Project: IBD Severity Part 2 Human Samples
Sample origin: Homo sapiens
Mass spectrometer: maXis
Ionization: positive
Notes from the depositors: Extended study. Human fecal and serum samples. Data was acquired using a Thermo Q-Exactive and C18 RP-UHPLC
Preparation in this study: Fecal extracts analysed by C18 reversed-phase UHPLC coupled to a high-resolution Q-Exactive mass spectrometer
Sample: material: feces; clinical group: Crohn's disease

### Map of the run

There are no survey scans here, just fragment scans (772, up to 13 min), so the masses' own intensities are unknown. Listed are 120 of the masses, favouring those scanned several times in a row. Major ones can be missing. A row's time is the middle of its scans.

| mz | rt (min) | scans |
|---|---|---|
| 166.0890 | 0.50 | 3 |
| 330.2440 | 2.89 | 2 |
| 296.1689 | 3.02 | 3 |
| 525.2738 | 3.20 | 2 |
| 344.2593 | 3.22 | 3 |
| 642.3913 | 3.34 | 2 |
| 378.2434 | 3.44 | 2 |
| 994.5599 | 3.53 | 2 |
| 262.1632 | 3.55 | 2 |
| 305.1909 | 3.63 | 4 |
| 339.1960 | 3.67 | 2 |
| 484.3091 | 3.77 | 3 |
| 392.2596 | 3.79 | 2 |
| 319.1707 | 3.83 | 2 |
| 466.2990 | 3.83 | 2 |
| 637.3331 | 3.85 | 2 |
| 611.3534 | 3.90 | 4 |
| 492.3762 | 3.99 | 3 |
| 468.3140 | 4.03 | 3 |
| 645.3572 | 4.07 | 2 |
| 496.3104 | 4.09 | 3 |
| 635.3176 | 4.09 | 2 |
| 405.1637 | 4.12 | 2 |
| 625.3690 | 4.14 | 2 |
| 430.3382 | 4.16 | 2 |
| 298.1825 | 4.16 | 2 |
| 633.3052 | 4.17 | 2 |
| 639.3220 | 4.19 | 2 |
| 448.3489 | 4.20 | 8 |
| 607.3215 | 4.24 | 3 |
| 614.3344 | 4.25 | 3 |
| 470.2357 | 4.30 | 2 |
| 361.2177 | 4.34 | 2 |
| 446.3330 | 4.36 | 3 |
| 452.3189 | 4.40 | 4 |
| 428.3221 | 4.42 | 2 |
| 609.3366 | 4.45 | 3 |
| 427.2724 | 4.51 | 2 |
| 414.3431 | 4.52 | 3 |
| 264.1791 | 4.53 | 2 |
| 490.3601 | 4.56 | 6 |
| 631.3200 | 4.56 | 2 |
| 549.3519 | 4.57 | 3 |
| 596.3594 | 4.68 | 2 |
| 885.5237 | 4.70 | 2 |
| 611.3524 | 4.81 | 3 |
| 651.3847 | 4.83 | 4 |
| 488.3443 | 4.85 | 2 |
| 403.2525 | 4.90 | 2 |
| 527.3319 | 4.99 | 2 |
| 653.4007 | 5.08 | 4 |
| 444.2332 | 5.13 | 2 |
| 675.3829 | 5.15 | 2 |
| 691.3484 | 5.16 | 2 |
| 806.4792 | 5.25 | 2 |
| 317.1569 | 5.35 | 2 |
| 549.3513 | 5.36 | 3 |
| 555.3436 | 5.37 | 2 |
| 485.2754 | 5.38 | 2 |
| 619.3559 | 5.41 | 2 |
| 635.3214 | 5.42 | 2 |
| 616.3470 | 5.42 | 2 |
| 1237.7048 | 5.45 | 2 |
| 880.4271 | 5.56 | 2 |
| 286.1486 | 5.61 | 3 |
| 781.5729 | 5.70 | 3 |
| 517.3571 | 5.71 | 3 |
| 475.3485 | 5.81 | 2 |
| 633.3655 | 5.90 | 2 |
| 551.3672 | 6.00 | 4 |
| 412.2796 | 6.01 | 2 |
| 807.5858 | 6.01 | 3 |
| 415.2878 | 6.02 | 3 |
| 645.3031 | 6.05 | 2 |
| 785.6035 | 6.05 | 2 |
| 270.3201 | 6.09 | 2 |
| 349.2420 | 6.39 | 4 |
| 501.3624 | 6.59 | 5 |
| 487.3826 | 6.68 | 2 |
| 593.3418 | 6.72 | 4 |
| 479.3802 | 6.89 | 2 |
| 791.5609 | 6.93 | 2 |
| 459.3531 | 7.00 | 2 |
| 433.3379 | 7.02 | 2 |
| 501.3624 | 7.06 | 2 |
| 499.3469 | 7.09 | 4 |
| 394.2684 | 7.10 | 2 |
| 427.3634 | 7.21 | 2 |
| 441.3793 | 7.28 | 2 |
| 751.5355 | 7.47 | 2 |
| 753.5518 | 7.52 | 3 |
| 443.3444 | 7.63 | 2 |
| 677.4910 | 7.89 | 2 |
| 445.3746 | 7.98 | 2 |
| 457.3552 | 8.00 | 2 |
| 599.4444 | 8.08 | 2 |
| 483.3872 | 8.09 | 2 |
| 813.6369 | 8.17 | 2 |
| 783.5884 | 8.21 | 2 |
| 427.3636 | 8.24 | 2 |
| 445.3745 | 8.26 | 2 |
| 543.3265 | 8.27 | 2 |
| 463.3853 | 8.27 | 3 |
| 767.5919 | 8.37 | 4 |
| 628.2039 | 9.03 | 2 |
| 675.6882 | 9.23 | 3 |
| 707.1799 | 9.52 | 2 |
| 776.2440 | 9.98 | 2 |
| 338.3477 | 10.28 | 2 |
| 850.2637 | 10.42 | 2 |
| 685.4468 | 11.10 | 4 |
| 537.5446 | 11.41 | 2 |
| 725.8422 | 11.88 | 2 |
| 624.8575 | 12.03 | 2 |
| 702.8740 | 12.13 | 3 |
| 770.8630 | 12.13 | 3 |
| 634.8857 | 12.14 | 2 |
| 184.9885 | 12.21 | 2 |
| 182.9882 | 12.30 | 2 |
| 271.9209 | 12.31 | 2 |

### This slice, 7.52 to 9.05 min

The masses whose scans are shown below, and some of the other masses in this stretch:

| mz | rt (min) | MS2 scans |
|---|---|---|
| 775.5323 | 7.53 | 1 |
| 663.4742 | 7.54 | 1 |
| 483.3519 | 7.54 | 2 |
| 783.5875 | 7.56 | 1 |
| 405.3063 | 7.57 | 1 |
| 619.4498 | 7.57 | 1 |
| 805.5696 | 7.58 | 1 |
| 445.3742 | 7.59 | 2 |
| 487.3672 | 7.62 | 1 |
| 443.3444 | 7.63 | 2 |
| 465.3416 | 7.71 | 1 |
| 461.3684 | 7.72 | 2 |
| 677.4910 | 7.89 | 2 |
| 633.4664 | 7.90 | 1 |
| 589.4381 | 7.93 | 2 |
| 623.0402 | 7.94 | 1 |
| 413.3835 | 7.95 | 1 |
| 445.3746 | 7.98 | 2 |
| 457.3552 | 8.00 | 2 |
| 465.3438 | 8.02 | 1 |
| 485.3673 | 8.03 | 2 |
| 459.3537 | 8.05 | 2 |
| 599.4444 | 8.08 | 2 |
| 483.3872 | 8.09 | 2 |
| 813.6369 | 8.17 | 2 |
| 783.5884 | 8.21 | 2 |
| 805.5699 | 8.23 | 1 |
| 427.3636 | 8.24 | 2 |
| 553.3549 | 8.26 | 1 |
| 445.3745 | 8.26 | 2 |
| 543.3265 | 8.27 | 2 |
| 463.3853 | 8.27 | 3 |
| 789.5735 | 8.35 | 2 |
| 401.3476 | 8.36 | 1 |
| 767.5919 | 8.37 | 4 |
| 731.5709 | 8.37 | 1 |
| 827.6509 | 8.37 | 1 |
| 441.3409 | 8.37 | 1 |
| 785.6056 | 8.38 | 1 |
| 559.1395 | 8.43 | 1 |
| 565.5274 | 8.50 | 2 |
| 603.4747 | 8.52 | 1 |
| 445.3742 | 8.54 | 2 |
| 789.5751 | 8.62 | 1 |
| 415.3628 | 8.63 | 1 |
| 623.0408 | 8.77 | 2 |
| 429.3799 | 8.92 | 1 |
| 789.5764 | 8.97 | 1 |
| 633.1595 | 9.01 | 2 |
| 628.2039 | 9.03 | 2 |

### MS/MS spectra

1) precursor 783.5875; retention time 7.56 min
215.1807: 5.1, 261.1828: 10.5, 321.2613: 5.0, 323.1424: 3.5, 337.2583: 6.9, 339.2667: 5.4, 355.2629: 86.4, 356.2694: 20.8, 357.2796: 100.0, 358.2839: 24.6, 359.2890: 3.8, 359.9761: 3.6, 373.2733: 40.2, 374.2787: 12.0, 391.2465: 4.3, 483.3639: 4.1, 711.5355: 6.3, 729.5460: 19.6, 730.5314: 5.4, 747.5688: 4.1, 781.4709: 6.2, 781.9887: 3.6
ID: Tentatively CC(CCC(=O)O)C1CCC2C3C(O)CC4CC(OC(=O)CCC(C)C5CCC6C7C(O)CC8CC(O)CCC8(C)C7CC(O)C56C)CCC4(C)C3CCC12C or a related isomer (C48H78O8, [M+H]+). Confidence 0.51.
Structure candidates for C48H78O8 [M+H]+, most likely first: 0.20 CC(CCC(=O)O)C1CCC2C3C(O)CC4CC(OC(=O)CCC(C)C5CCC6C7C(O)CC8CC(O)CCC8(C)C7CC(O)C56C)CCC4(C)C3CCC12C; 0.10 CC(CCC(=O)OC1CCC2(C)C(C1)CC(O)C1C2CC(O)C2(C)C(C(C)CCC(=O)O)CCC12)C1CCC2C3CCC4CC(O)CCC4(C)C3CC(O)C12C; 0.07 CC(CCC(=O)OC1CCC2(C)C(C1)CC(O)C1C2CC(O)C2(C)C(C(C)CCC(=O)O)CCC12)C1CCC2C3C(O)CC4CC(O)CCC4(C)C3CCC12C; 0.63 not listed
Peak formulas, by exact mass: 215.1807 C16H23+; 261.1828 C17H25O2+; 321.2613 C17H37O5+; 337.2583 C17H37O6+; 339.2667 C24H35O+; 355.2629 C24H35O2+; 357.2796 C24H37O2+; 373.2733 C24H37O3+; 391.2465 C23H35O5+; 483.3639 C28H51O6+; 711.5355 C48H71O4+; 729.5460 C48H73O5+ loss of 3 H2O

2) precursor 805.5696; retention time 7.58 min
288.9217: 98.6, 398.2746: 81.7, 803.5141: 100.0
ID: Elutes with scan 1, and together they fit one molecule, C48H78O8, as [M+H]+ there and [M+Na]+ here. The ion is then C48H78NaO8+.

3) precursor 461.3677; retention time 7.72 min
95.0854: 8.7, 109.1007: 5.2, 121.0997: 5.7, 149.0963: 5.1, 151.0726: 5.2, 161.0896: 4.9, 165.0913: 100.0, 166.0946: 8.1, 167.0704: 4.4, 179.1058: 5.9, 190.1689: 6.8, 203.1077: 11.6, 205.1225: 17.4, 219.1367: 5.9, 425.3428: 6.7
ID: Tentatively 13'-carboxy-alpha-tocopherol, Cc1c(C)c2c(c(C)c1O)CCC(C)(CCCC(C)CCCC(C)CCCC(C)C(=O)O)O2 or a related isomer (C29H48O4, [M+H]+). Confidence 0.51. Class: Prenol lipids.
Structure candidates for C29H48O4 [M+H]+, most likely first: 0.20 13'-carboxy-alpha-tocopherol, Cc1c(C)c2c(c(C)c1O)CCC(C)(CCCC(C)CCCC(C)CCCC(C)C(=O)O)O2; 0.04 CCCC(Oc1c(C)c(C)c2c(c1C)CCC(C)(CCCC(C)CCCC(C)C)O2)C(=O)O; 0.03 Cc1c(C)c2c(c(C)c1O)CCC(C)(CCCC(C)CCCC(CCCC(C)C)C(=O)O)O2 (in silico); 0.73 not listed
Peak formulas, by exact mass: 95.0854 C7H11+; 109.1007 C8H13+; 121.0997 C9H13+; 149.0963 C10H13O+; 165.0913 C10H13O2+; 167.0704 C9H11O3+; 179.1058 C11H15O2+; 203.1077 C13H15O2+; 205.1225 C13H17O2+; 219.1367 C14H19O2+; 425.3428 C29H45O2+ loss of 2 H2O

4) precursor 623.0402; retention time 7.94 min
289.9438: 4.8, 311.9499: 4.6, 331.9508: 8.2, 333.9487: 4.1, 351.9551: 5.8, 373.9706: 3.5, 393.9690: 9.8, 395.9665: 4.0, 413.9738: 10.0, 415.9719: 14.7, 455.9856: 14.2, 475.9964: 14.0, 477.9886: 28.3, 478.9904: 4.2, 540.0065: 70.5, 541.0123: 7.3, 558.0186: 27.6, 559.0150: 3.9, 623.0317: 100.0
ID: Reads as inorganic or metal-containing ion. A better scan would help confirm this. Confidence 0.76.

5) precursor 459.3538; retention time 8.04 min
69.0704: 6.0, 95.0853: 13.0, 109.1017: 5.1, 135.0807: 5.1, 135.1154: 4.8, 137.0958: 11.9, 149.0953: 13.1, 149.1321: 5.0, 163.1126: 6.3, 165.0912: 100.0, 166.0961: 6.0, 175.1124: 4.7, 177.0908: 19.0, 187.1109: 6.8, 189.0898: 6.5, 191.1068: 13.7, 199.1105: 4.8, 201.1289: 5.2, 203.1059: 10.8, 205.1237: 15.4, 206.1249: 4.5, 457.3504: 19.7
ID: Ion C29H47O4+, likely [M+H]+ of C29H46O4; structure open. Confidence 0.82. Class: Prenol lipids. A better scan would help confirm this.
Structure candidates for C29H46O4 [M+H]+, most likely first: 0.12 CC(=CCCC(C)CCCC(C)CCCC1(C)CCc2c(C)c(O)c(C)c(C)c2O1)C(=O)O (in silico); 0.09 Cc1c(C)c2c(c(C=O)c1O)CCC(C)(C(=O)CCC(C)CCCC(C)CCCC(C)C)O2; 0.79 not listed
Peak formulas, by exact mass: 69.0704 C5H9+; 95.0853 C7H11+; 109.1017 C8H13+; 135.0807 C9H11O+; 135.1154 C10H15+; 137.0958 C9H13O+; 149.0953 C10H13O+; 149.1321 C11H17+; 163.1126 C11H15O+; 165.0912 C10H13O2+; 175.1124 C12H15O+; 177.0908 C11H13O2+; 187.1109 C13H15O+; 189.0898 C12H13O2+; 191.1068 C12H15O2+; 199.1105 C14H15O+; 203.1059 C13H15O2+

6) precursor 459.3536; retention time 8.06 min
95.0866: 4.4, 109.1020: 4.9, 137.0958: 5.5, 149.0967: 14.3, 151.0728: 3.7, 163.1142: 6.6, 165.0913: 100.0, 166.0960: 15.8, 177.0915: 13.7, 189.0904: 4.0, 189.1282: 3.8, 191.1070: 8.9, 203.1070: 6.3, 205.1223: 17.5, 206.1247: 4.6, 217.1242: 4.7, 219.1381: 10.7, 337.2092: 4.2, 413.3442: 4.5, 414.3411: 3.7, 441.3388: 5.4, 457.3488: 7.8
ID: Ion C29H47O4+, likely [M+H]+ of C29H46O4; structure open. Confidence 0.86. Class: Prenol lipids.
Structure candidates for C29H46O4 [M+H]+, most likely first: 0.13 CC(=CCCC(C)CCCC(C)CCCC1(C)CCc2c(C)c(O)c(C)c(C)c2O1)C(=O)O (in silico); 0.10 Cc1c(C)c2c(c(C=O)c1O)CCC(C)(C(=O)CCC(C)CCCC(C)CCCC(C)C)O2; 0.77 not listed
Peak formulas, by exact mass: 95.0866 C7H11+; 109.1020 C8H13+; 137.0958 C9H13O+; 149.0967 C10H13O+; 165.0913 C10H13O2+; 177.0915 C11H13O2+; 189.0904 C12H13O2+; 191.1070 C12H15O2+; 203.1070 C13H15O2+; 205.1223 C13H17O2+; 219.1381 C14H19O2+; 441.3388 C29H45O3+ loss of H2O

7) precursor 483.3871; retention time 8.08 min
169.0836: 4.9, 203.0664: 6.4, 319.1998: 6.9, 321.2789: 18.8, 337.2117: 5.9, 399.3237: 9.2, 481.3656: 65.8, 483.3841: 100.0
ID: Best ion formula, uncertain: C30H52NaO3+. A better scan would help confirm this.

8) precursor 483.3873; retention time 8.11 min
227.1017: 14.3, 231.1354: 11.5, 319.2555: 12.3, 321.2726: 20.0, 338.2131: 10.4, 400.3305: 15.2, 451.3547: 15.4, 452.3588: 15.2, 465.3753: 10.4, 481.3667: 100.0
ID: Best ion formula, uncertain: C30H52NaO3+. A better scan would help confirm this.

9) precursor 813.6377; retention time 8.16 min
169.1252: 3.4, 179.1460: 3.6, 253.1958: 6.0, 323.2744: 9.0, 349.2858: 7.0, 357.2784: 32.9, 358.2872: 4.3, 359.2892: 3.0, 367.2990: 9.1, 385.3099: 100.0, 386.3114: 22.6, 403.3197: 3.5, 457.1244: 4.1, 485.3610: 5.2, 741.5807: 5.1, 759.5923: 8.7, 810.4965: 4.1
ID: Best ion formula, uncertain: C50H85O8+. Confidence 0.67. Class: Steroids and steroid derivatives.
Peak formulas, by exact mass: 253.1958 C19H25+; 323.2744 C24H35+; 349.2858 C26H37+; 357.2784 C24H37O2+; 367.2990 C26H39O+; 385.3099 C26H41O2+; 485.3610 C31H49O4+; 741.5807 C50H77O4+; 759.5923 C50H79O5+ loss of 3 H2O

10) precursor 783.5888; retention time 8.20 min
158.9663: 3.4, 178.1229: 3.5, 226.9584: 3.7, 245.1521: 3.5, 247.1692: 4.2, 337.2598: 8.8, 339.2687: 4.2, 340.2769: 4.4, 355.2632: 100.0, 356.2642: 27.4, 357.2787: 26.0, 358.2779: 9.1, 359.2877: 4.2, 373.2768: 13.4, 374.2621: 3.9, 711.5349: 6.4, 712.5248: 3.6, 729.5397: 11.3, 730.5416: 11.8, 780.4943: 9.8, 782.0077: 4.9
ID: Best ion formula, uncertain: C48H79O8+. Confidence 0.63.
Structure candidates for C48H78O8 [M+H]+, most likely first: 0.25 CC(CCC(=O)O)C1CCC2C3C(O)CC4CC(OC(=O)CCC(C)C5CCC6C7C(O)CC8CC(O)CCC8(C)C7CC(O)C56C)CCC4(C)C3CCC12C; 0.16 CC(CCC(=O)OC(=O)CCC(C)C1CCC2C3C(O)CC4CC(O)CCC4(C)C3CC(O)C12C)C1CCC2C3C(O)CC4CC(O)CCC4(C)C3CCC12C; 0.12 CC(CCC(=O)OC1CCC2(C)C(C1)CC(O)C1C2CC(O)C2(C)C(C(C)CCC(=O)O)CCC12)C1CCC2C3C(O)CC4CC(O)CCC4(C)C3CCC12C; 0.05 CC(CCC(=O)OC1CCC2(C)C(C1)CC(O)C1C2CC(O)C2(C)C(C(C)CCC(=O)O)CCC12)C1CCC2C3CCC4CC(O)CCC4(C)C3CC(O)C12C; 0.42 not listed
Peak formulas, by exact mass: 247.1692 C16H23O2+; 337.2598 C17H37O6+; 339.2687 C24H35O+; 355.2632 C24H35O2+; 357.2787 C24H37O2+; 711.5349 C48H71O4+; 729.5397 C48H73O5+ loss of 3 H2O

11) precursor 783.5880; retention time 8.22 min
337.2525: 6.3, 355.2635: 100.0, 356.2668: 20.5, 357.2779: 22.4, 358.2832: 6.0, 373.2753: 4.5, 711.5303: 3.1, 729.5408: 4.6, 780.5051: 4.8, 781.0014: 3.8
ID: Best ion formula, uncertain: C48H79O8+. Confidence 0.63.
Structure candidates for C48H78O8 [M+H]+, most likely first: 0.25 CC(CCC(=O)O)C1CCC2C3C(O)CC4CC(OC(=O)CCC(C)C5CCC6C7C(O)CC8CC(O)CCC8(C)C7CC(O)C56C)CCC4(C)C3CCC12C; 0.16 CC(CCC(=O)OC(=O)CCC(C)C1CCC2C3C(O)CC4CC(O)CCC4(C)C3CC(O)C12C)C1CCC2C3C(O)CC4CC(O)CCC4(C)C3CCC12C; 0.12 CC(CCC(=O)OC1CCC2(C)C(C1)CC(O)C1C2CC(O)C2(C)C(C(C)CCC(=O)O)CCC12)C1CCC2C3C(O)CC4CC(O)CCC4(C)C3CCC12C; 0.05 CC(CCC(=O)OC1CCC2(C)C(C1)CC(O)C1C2CC(O)C2(C)C(C(C)CCC(=O)O)CCC12)C1CCC2C3CCC4CC(O)CCC4(C)C3CC(O)C12C; 0.42 not listed
Peak formulas, by exact mass: 337.2525 C24H33O+; 355.2635 C24H35O2+; 357.2779 C24H37O2+; 373.2753 C24H37O3+; 729.5408 C48H73O5+ loss of 3 H2O

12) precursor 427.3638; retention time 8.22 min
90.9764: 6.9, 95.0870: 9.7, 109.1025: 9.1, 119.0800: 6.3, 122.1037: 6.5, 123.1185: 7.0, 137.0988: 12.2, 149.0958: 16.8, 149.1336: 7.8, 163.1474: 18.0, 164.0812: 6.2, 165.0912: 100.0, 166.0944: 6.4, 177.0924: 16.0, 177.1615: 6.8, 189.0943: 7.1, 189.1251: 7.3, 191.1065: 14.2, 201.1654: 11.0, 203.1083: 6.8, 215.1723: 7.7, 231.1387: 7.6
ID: Best ion formula, uncertain: C29H47O2+. Confidence 0.89. Class: Prenol lipids. A better scan would help confirm this.
Structure candidates for C29H46O2 [M+H]+, most likely first: 0.38 CC(C)=CCCC(C)=CCCC(C)CCCC1(C)CCc2c(C)c(O)c(C)c(C)c2O1; 0.05 CC(C)=CCCC(C)=CCCC(C)=CCCC(C)CCc1c(C)c(O)c(C)c(C)c1O; 0.57 not listed
Peak formulas, by exact mass: 149.0958 C10H13O+; 149.1336 C11H17+; 163.1474 C12H19+; 165.0912 C10H13O2+; 177.1615 C13H21+; 189.1251 C13H17O+; 191.1065 C12H15O2+; 231.1387 C15H19O2+

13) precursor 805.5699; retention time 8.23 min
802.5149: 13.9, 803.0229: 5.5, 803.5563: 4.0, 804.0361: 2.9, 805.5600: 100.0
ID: Best ion formula, uncertain: C48H78NaO8+. This ion alone may not settle the call.

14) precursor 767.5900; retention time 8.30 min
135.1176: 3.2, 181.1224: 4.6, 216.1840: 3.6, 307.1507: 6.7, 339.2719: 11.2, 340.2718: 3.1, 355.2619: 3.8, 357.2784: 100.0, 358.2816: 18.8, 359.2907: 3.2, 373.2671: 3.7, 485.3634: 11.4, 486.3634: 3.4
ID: Ion C48H79O7+, likely [M+H]+ of C48H78O7; structure open. Confidence 0.87. Class: Steroids and steroid derivatives.
Structure candidates for C48H78O7 [M+H]+, most likely first: 0.12 CC(CCC(=O)OC1CCC2(C)C(C1)CC(O)C1C2CCC2(C)C(C(C)CCC(=O)O)CCC12)C1CCC2C3C(O)CC4CC(O)CCC4(C)C3CCC12C; 0.08 CC(CCC(=O)OC1CCC2(C)C(CCC3C2CC(O)C2(C)C(C(C)CCC(=O)O)CCC32)C1)C1CCC2C3CCC4CC(O)CCC4(C)C3CC(O)C12C; 0.03 CC(CCC(=O)O)C1CCC2C3C(O)CC4CC(OC(=O)CCC(C)C5CCC6C7CCC8CC(O)CCC8(C)C7CC(O)C56C)CCC4(C)C3CCC12C; 0.03 CC(CCC(=O)OC1CCC2(C)C(C1)CC(O)C1C2CCC2(C)C(C(C)CCC(=O)O)CCC12)C1CCC2C3CC(O)C4CC(O)CCC4(C)C3CCC12C; 0.03 CC(CCC(=O)OC1CC2CC(O)CCC2(C)C2CCC3(C)C(C(C)CCC(=O)O)CCC3C12)C1CCC2C3C(O)CC4CC(O)CCC4(C)C3CCC12C; 0.71 not listed
Peak formulas, by exact mass: 181.1224 C11H17O2+; 307.1507 C17H23O5+; 357.2784 C24H37O2+; 485.3634 C31H49O4+

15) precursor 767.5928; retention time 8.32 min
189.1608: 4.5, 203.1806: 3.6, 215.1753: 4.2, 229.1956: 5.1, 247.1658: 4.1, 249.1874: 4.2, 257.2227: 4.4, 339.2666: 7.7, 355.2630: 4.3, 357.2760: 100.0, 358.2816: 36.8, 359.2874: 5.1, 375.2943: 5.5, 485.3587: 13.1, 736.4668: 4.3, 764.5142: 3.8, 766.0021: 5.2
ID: Tentatively CC(CCC(=O)OC1CCC2(C)C(C1)CC(O)C1C2CCC2(C)C(C(C)CCC(=O)O)CCC12)C1CCC2C3C(O)CC4CC(O)CCC4(C)C3CCC12C or a related isomer (C48H78O7, [M+H]+). Confidence 0.52. Class: Steroids and steroid derivatives.
Structure candidates for C48H78O7 [M+H]+, most likely first: 0.09 CC(CCC(=O)OC1CCC2(C)C(C1)CC(O)C1C2CCC2(C)C(C(C)CCC(=O)O)CCC12)C1CCC2C3C(O)CC4CC(O)CCC4(C)C3CCC12C; 0.04 CC(CCC(=O)OC1CCC2(C)C(CCC3C2CC(O)C2(C)C(C(C)CCC(=O)O)CCC32)C1)C1CCC2C3CCC4CC(O)CCC4(C)C3CC(O)C12C; 0.87 not listed
Peak formulas, by exact mass: 189.1608 C14H21+; 229.1956 C17H25+; 247.1658 C16H23O2+; 257.2227 C19H29+; 339.2666 C24H35O+; 355.2630 C24H35O2+; 357.2760 C24H37O2+; 485.3587 C31H49O4+

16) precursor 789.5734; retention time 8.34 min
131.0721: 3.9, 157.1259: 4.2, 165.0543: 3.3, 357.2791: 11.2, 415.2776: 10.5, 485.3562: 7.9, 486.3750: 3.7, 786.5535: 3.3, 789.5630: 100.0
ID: Appears at about the same time as scan 15, and the two masses fit one molecule, C48H78O7, as [M+H]+ there and [M+Na]+ here. Without that clue: Tentatively CC(CCC(=O)OC1CCC2(C)C(CCC3C2CC(O)C2(C)C(C(C)CCC(=O)O)CCC32)C1)C1CCC2C3CCC4CC(O)CCC4(C)C3CC(O)C12C or a related isomer (C48H78O7, [M+Na]+). Confidence 0.51. Class: Steroids and steroid derivatives. This ion alone may not settle the call.
Peak formulas, by exact mass: 165.0543 C9H9O3+; 357.2791 C24H37O2+; 789.5630 precursor

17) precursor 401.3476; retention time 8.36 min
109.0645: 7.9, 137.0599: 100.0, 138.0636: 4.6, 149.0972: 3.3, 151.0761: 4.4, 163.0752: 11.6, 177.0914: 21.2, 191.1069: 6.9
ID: Best ion formula, uncertain: C27H45O2+. A better scan would help confirm this. Confidence 0.82.
Structure candidates for C27H44O2 [M+H]+, most likely first: 0.25 CC(=CCCC1(C)CCc2cc(O)cc(C)c2O1)CCCC(C)CCCC(C)C; 0.75 not listed
Peak formulas, by exact mass: 109.0645 C7H9O+; 137.0599 C8H9O2+; 151.0761 C9H11O2+; 163.0752 C10H11O2+; 177.0914 C11H13O2+; 191.1069 C12H15O2+

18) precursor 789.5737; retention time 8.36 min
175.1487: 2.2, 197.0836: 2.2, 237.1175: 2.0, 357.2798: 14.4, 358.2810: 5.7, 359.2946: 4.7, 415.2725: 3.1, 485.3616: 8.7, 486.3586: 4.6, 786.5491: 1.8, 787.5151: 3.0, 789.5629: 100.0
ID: Appears at about the same time as scan 15, and together they fit one molecule, C48H78O7, as [M+H]+ there and [M+Na]+ here. Going by this scan only: Tentatively CC(CCC(=O)OC1CCC2(C)C(CCC3C2CC(O)C2(C)C(C(C)CCC(=O)O)CCC32)C1)C1CCC2C3CCC4CC(O)CCC4(C)C3CC(O)C12C or a related isomer (C48H78O7, [M+Na]+). Confidence 0.51. Class: Steroids and steroid derivatives. This ion alone may not settle the call.
Peak formulas, by exact mass: 175.1487 C13H19+; 357.2798 C24H37O2+; 359.2946 C24H39O2+; 789.5629 precursor

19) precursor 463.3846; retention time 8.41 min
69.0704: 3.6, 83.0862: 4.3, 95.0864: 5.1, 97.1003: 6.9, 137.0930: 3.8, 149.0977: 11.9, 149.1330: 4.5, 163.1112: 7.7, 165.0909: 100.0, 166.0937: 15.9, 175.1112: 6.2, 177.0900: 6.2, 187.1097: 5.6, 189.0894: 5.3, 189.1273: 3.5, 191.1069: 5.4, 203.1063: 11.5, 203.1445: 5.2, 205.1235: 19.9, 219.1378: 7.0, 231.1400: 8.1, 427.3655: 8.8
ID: Ion C29H51O4+, likely [M+H]+ of C29H50O4; structure open. Confidence 0.82. Class: Prenol lipids. A better scan would help confirm this.
Structure candidates for C29H50O4 [M+H]+, most likely first: 0.18 Cc1c(C)c2c(c(C)c1O)CCC(C)(CCCC(C)CCCC(C)(O)CCCC(C)(C)O)O2; 0.04 Cc1c(C)c2c(c(C)c1O)CCC(C)(CCCC(C)CC(O)CC(C)CCCC(C)(C)O)O2; 0.03 CC1=C(C)C(=O)C(CCC(C)(O)CCCC(C)CCCC(C)CCCC(C)CO)=C(C)C1=O; 0.75 not listed
Peak formulas, by exact mass: 83.0862 C6H11+; 95.0864 C7H11+; 97.1003 C7H13+; 149.1330 C11H17+; 163.1112 C11H15O+; 165.0909 C10H13O2+; 175.1112 C12H15O+; 177.0900 C11H13O2+; 187.1097 C13H15O+; 189.0894 C12H13O2+; 191.1069 C12H15O2+; 203.1063 C13H15O2+; 205.1235 C13H17O2+; 219.1378 C14H19O2+

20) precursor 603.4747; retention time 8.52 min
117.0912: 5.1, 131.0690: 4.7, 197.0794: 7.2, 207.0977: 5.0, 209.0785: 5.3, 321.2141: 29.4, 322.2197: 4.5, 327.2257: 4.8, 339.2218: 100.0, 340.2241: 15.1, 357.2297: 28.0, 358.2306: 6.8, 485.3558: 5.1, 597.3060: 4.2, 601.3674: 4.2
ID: Best ion formula, uncertain: C36H68KO4+. This ion alone may not settle the call. Some main peaks are unassigned, so the spectrum may be mixed.

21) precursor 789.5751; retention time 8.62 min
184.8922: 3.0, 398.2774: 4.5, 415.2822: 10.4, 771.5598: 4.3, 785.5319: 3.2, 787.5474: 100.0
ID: Best ion formula, uncertain: C48H78NaO7+. This ion alone may not settle the call.

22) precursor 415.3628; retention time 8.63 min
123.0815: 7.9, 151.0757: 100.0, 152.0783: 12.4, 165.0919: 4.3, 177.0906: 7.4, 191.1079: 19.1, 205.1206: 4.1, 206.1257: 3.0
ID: Best ion formula, uncertain: C28H47O2+. Confidence 0.87. Class: Prenol lipids.
Structure candidates for C28H46O2 [M+H]+, most likely first: 0.28 CC(C)=CCCC(C)CCCC(C)CCCC1(C)CCc2cc(O)c(C)c(C)c2O1; 0.13 CC(C)=CCCC(C)CCCC(C)CCCC1(C)CCc2c(C)c(O)cc(C)c2O1; 0.59 not listed
Peak formulas, by exact mass: 123.0815 C8H11O+; 151.0757 C9H11O2+; 165.0919 C10H13O2+; 177.0906 C11H13O2+; 191.1079 C12H15O2+; 205.1206 C13H17O2+

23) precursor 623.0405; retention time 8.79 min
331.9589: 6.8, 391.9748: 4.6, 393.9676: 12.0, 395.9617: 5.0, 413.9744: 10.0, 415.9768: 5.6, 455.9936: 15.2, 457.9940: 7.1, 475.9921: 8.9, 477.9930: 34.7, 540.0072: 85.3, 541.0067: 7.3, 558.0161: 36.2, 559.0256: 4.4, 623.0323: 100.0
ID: Reads as inorganic or metal-containing ion. A better scan would help confirm this. Confidence 0.77.

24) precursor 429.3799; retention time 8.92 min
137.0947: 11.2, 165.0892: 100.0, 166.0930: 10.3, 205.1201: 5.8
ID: Ion C29H49O2+, likely [M+H]+ of C29H48O2; structure open. Confidence 0.85. Class: Prenol lipids.
Structure candidates for C29H48O2 [M+H]+, most likely first: 0.19 Cc1c(C)c2c(c(C)c1O)CCC(C)(C=CCC(C)CCCC(C)CCCC(C)C)O2; 0.05 Cc1c(C)c2c(c(C)c1O)CCC(C)(CCCC(C)CCCC(C)CCC1CC1C)O2; 0.04 C=C(C)C(CCC(C)CCCC(C)C)CCC1(C)CCc2c(C)c(O)c(C)c(C)c2O1; 0.03 CCCCCCCCCCCCCC=CCC1(C)CCc2c(C)c(O)c(C)c(C)c2O1; 0.69 not listed
Peak formulas, by exact mass: 137.0947 C9H13O+; 165.0892 C10H13O2+; 205.1201 C13H17O2+

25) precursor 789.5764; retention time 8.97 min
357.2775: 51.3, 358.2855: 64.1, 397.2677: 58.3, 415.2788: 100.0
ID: Tentatively CC(CCC(=O)OC1CCC2(C)C(CCC3C2CC(O)C2(C)C(C(C)CCC(=O)O)CCC32)C1)C1CCC2C3CCC4CC(O)CCC4(C)C3CC(O)C12C or a related isomer (C48H78O7, [M+Na]+). Confidence 0.51. Class: Steroids and steroid derivatives. This ion alone may not settle the call.

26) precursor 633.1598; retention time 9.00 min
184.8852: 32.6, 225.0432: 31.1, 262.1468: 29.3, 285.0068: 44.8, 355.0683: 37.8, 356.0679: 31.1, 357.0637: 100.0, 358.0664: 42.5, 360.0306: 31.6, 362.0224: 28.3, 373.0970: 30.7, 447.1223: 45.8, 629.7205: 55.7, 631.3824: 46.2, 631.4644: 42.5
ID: Reads as siloxane background ion. A better scan would help confirm this. Confidence 0.93.

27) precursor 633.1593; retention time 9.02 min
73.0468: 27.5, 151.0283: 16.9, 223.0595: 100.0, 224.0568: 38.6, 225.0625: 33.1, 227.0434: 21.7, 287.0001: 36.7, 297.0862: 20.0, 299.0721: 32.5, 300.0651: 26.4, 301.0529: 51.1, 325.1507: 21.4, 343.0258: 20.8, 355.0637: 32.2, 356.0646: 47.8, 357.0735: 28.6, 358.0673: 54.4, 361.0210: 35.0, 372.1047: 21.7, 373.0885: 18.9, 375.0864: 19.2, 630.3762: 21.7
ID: Reads as siloxane background ion. A better scan would help confirm this. Confidence 0.92.

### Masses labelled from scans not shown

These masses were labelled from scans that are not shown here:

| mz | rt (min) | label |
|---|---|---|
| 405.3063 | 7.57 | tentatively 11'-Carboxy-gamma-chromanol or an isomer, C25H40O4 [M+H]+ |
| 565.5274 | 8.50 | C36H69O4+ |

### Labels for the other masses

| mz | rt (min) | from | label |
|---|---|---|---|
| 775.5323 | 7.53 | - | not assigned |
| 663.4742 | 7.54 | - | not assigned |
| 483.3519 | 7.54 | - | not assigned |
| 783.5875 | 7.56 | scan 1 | tentatively CC(CCC(=O)O)C1CCC2C3C(O)CC4CC(OC(=O)CCC(C)C5CCC6C7C(O)CC8CC(O)CCC8(C)C7CC(O)C56C)CCC4(C)C3CCC12C or an isomer, C48H78O8 [M+H]+ |
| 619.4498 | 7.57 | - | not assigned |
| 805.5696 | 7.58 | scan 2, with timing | probably [M+Na]+ of the molecule that gives 783.5875 (C48H78O8) |
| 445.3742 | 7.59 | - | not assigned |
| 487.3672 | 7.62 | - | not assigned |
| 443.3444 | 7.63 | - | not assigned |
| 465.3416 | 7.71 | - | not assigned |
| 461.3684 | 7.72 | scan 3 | tentatively 13'-carboxy-alpha-tocopherol or an isomer, C29H48O4 [M+H]+ |
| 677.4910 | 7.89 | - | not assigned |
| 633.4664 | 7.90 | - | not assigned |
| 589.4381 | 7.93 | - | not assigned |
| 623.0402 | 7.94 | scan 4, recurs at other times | probably an inorganic or metal-containing ion (perhaps background, or a peak's tail) |
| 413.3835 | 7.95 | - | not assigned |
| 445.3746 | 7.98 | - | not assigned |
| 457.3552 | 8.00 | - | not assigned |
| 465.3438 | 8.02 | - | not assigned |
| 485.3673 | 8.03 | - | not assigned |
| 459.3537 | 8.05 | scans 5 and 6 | probably C29H46O4 [M+H]+ |
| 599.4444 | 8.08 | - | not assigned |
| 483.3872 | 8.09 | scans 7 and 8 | tentatively C30H52NaO3+ |
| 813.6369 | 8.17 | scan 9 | tentatively C50H85O8+ |
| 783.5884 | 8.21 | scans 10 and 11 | tentatively C48H79O8+ |
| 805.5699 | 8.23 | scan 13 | tentatively C48H78NaO8+ |
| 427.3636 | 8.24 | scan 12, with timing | probably [M+H-2H2O]+ of the molecule that gives 463.3853 (C29H50O4) |
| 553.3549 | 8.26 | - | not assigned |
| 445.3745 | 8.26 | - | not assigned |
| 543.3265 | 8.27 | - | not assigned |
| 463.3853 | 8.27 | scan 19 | probably C29H50O4 [M+H]+ |
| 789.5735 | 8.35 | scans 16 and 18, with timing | tentatively CC(CCC(=O)OC1CCC2(C)C(CCC3C2CC(O)C2(C)C(C(C)CCC(=O)O)CCC32)C1)C1CCC2C3CCC4CC(O)CCC4(C)C3CC(O)C12C or an isomer, C48H78O7 [M+Na]+, though it may just be [M+Na]+ of the molecule that gives 767.5919 (C48H78O7) |
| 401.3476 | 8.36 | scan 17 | tentatively C27H45O2+ |
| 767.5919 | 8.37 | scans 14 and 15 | tentatively CC(CCC(=O)OC1CCC2(C)C(C1)CC(O)C1C2CCC2(C)C(C(C)CCC(=O)O)CCC12)C1CCC2C3C(O)CC4CC(O)CCC4(C)C3CCC12C or an isomer, C48H78O7 [M+H]+ |
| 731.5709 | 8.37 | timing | probably [M+H-2H2O]+ of the molecule that gives 767.5919 (C48H78O7) |
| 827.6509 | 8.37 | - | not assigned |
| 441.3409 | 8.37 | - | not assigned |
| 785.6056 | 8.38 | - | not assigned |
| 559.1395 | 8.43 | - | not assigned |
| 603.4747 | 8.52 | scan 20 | tentatively C36H68KO4+ (the spectrum may be mixed) |
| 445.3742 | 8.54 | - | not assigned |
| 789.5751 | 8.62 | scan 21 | tentatively C48H78NaO7+ |
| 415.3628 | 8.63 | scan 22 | tentatively C28H47O2+ |
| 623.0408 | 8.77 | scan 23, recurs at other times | probably an inorganic or metal-containing ion (perhaps background, or a peak's tail) |
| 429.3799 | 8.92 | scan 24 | probably C29H48O2 [M+H]+ |
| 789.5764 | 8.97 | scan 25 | tentatively CC(CCC(=O)OC1CCC2(C)C(CCC3C2CC(O)C2(C)C(C(C)CCC(=O)O)CCC32)C1)C1CCC2C3CCC4CC(O)CCC4(C)C3CC(O)C12C or an isomer, C48H78O7 [M+Na]+ |
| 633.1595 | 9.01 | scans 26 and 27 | probably a siloxane background ion |
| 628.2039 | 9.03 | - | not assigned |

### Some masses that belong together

- At 7.56 min, 2 masses probably come from one molecule, tentatively CC(CCC(=O)O)C1CCC2C3C(O)CC4CC(OC(=O)CCC(C)C5CCC6C7C(O)CC8CC(O)CCC8(C)C7CC(O)C56C)CCC4(C)C3CCC12C or an isomer (C48H78O8): 783.5875 [M+H]+ and 805.5696 [M+Na]+.
- At 8.27 min, 2 masses probably come from one molecule, C29H50O4: 463.3853 [M+H]+ and 427.3636 [M+H-2H2O]+.
- At 8.37 min, 2 masses probably come from one molecule, tentatively CC(CCC(=O)OC1CCC2(C)C(C1)CC(O)C1C2CCC2(C)C(C(C)CCC(=O)O)CCC12)C1CCC2C3C(O)CC4CC(O)CCC4(C)C3CCC12C or an isomer (C48H78O7): 767.5919 [M+H]+ and 731.5709 [M+H-2H2O]+.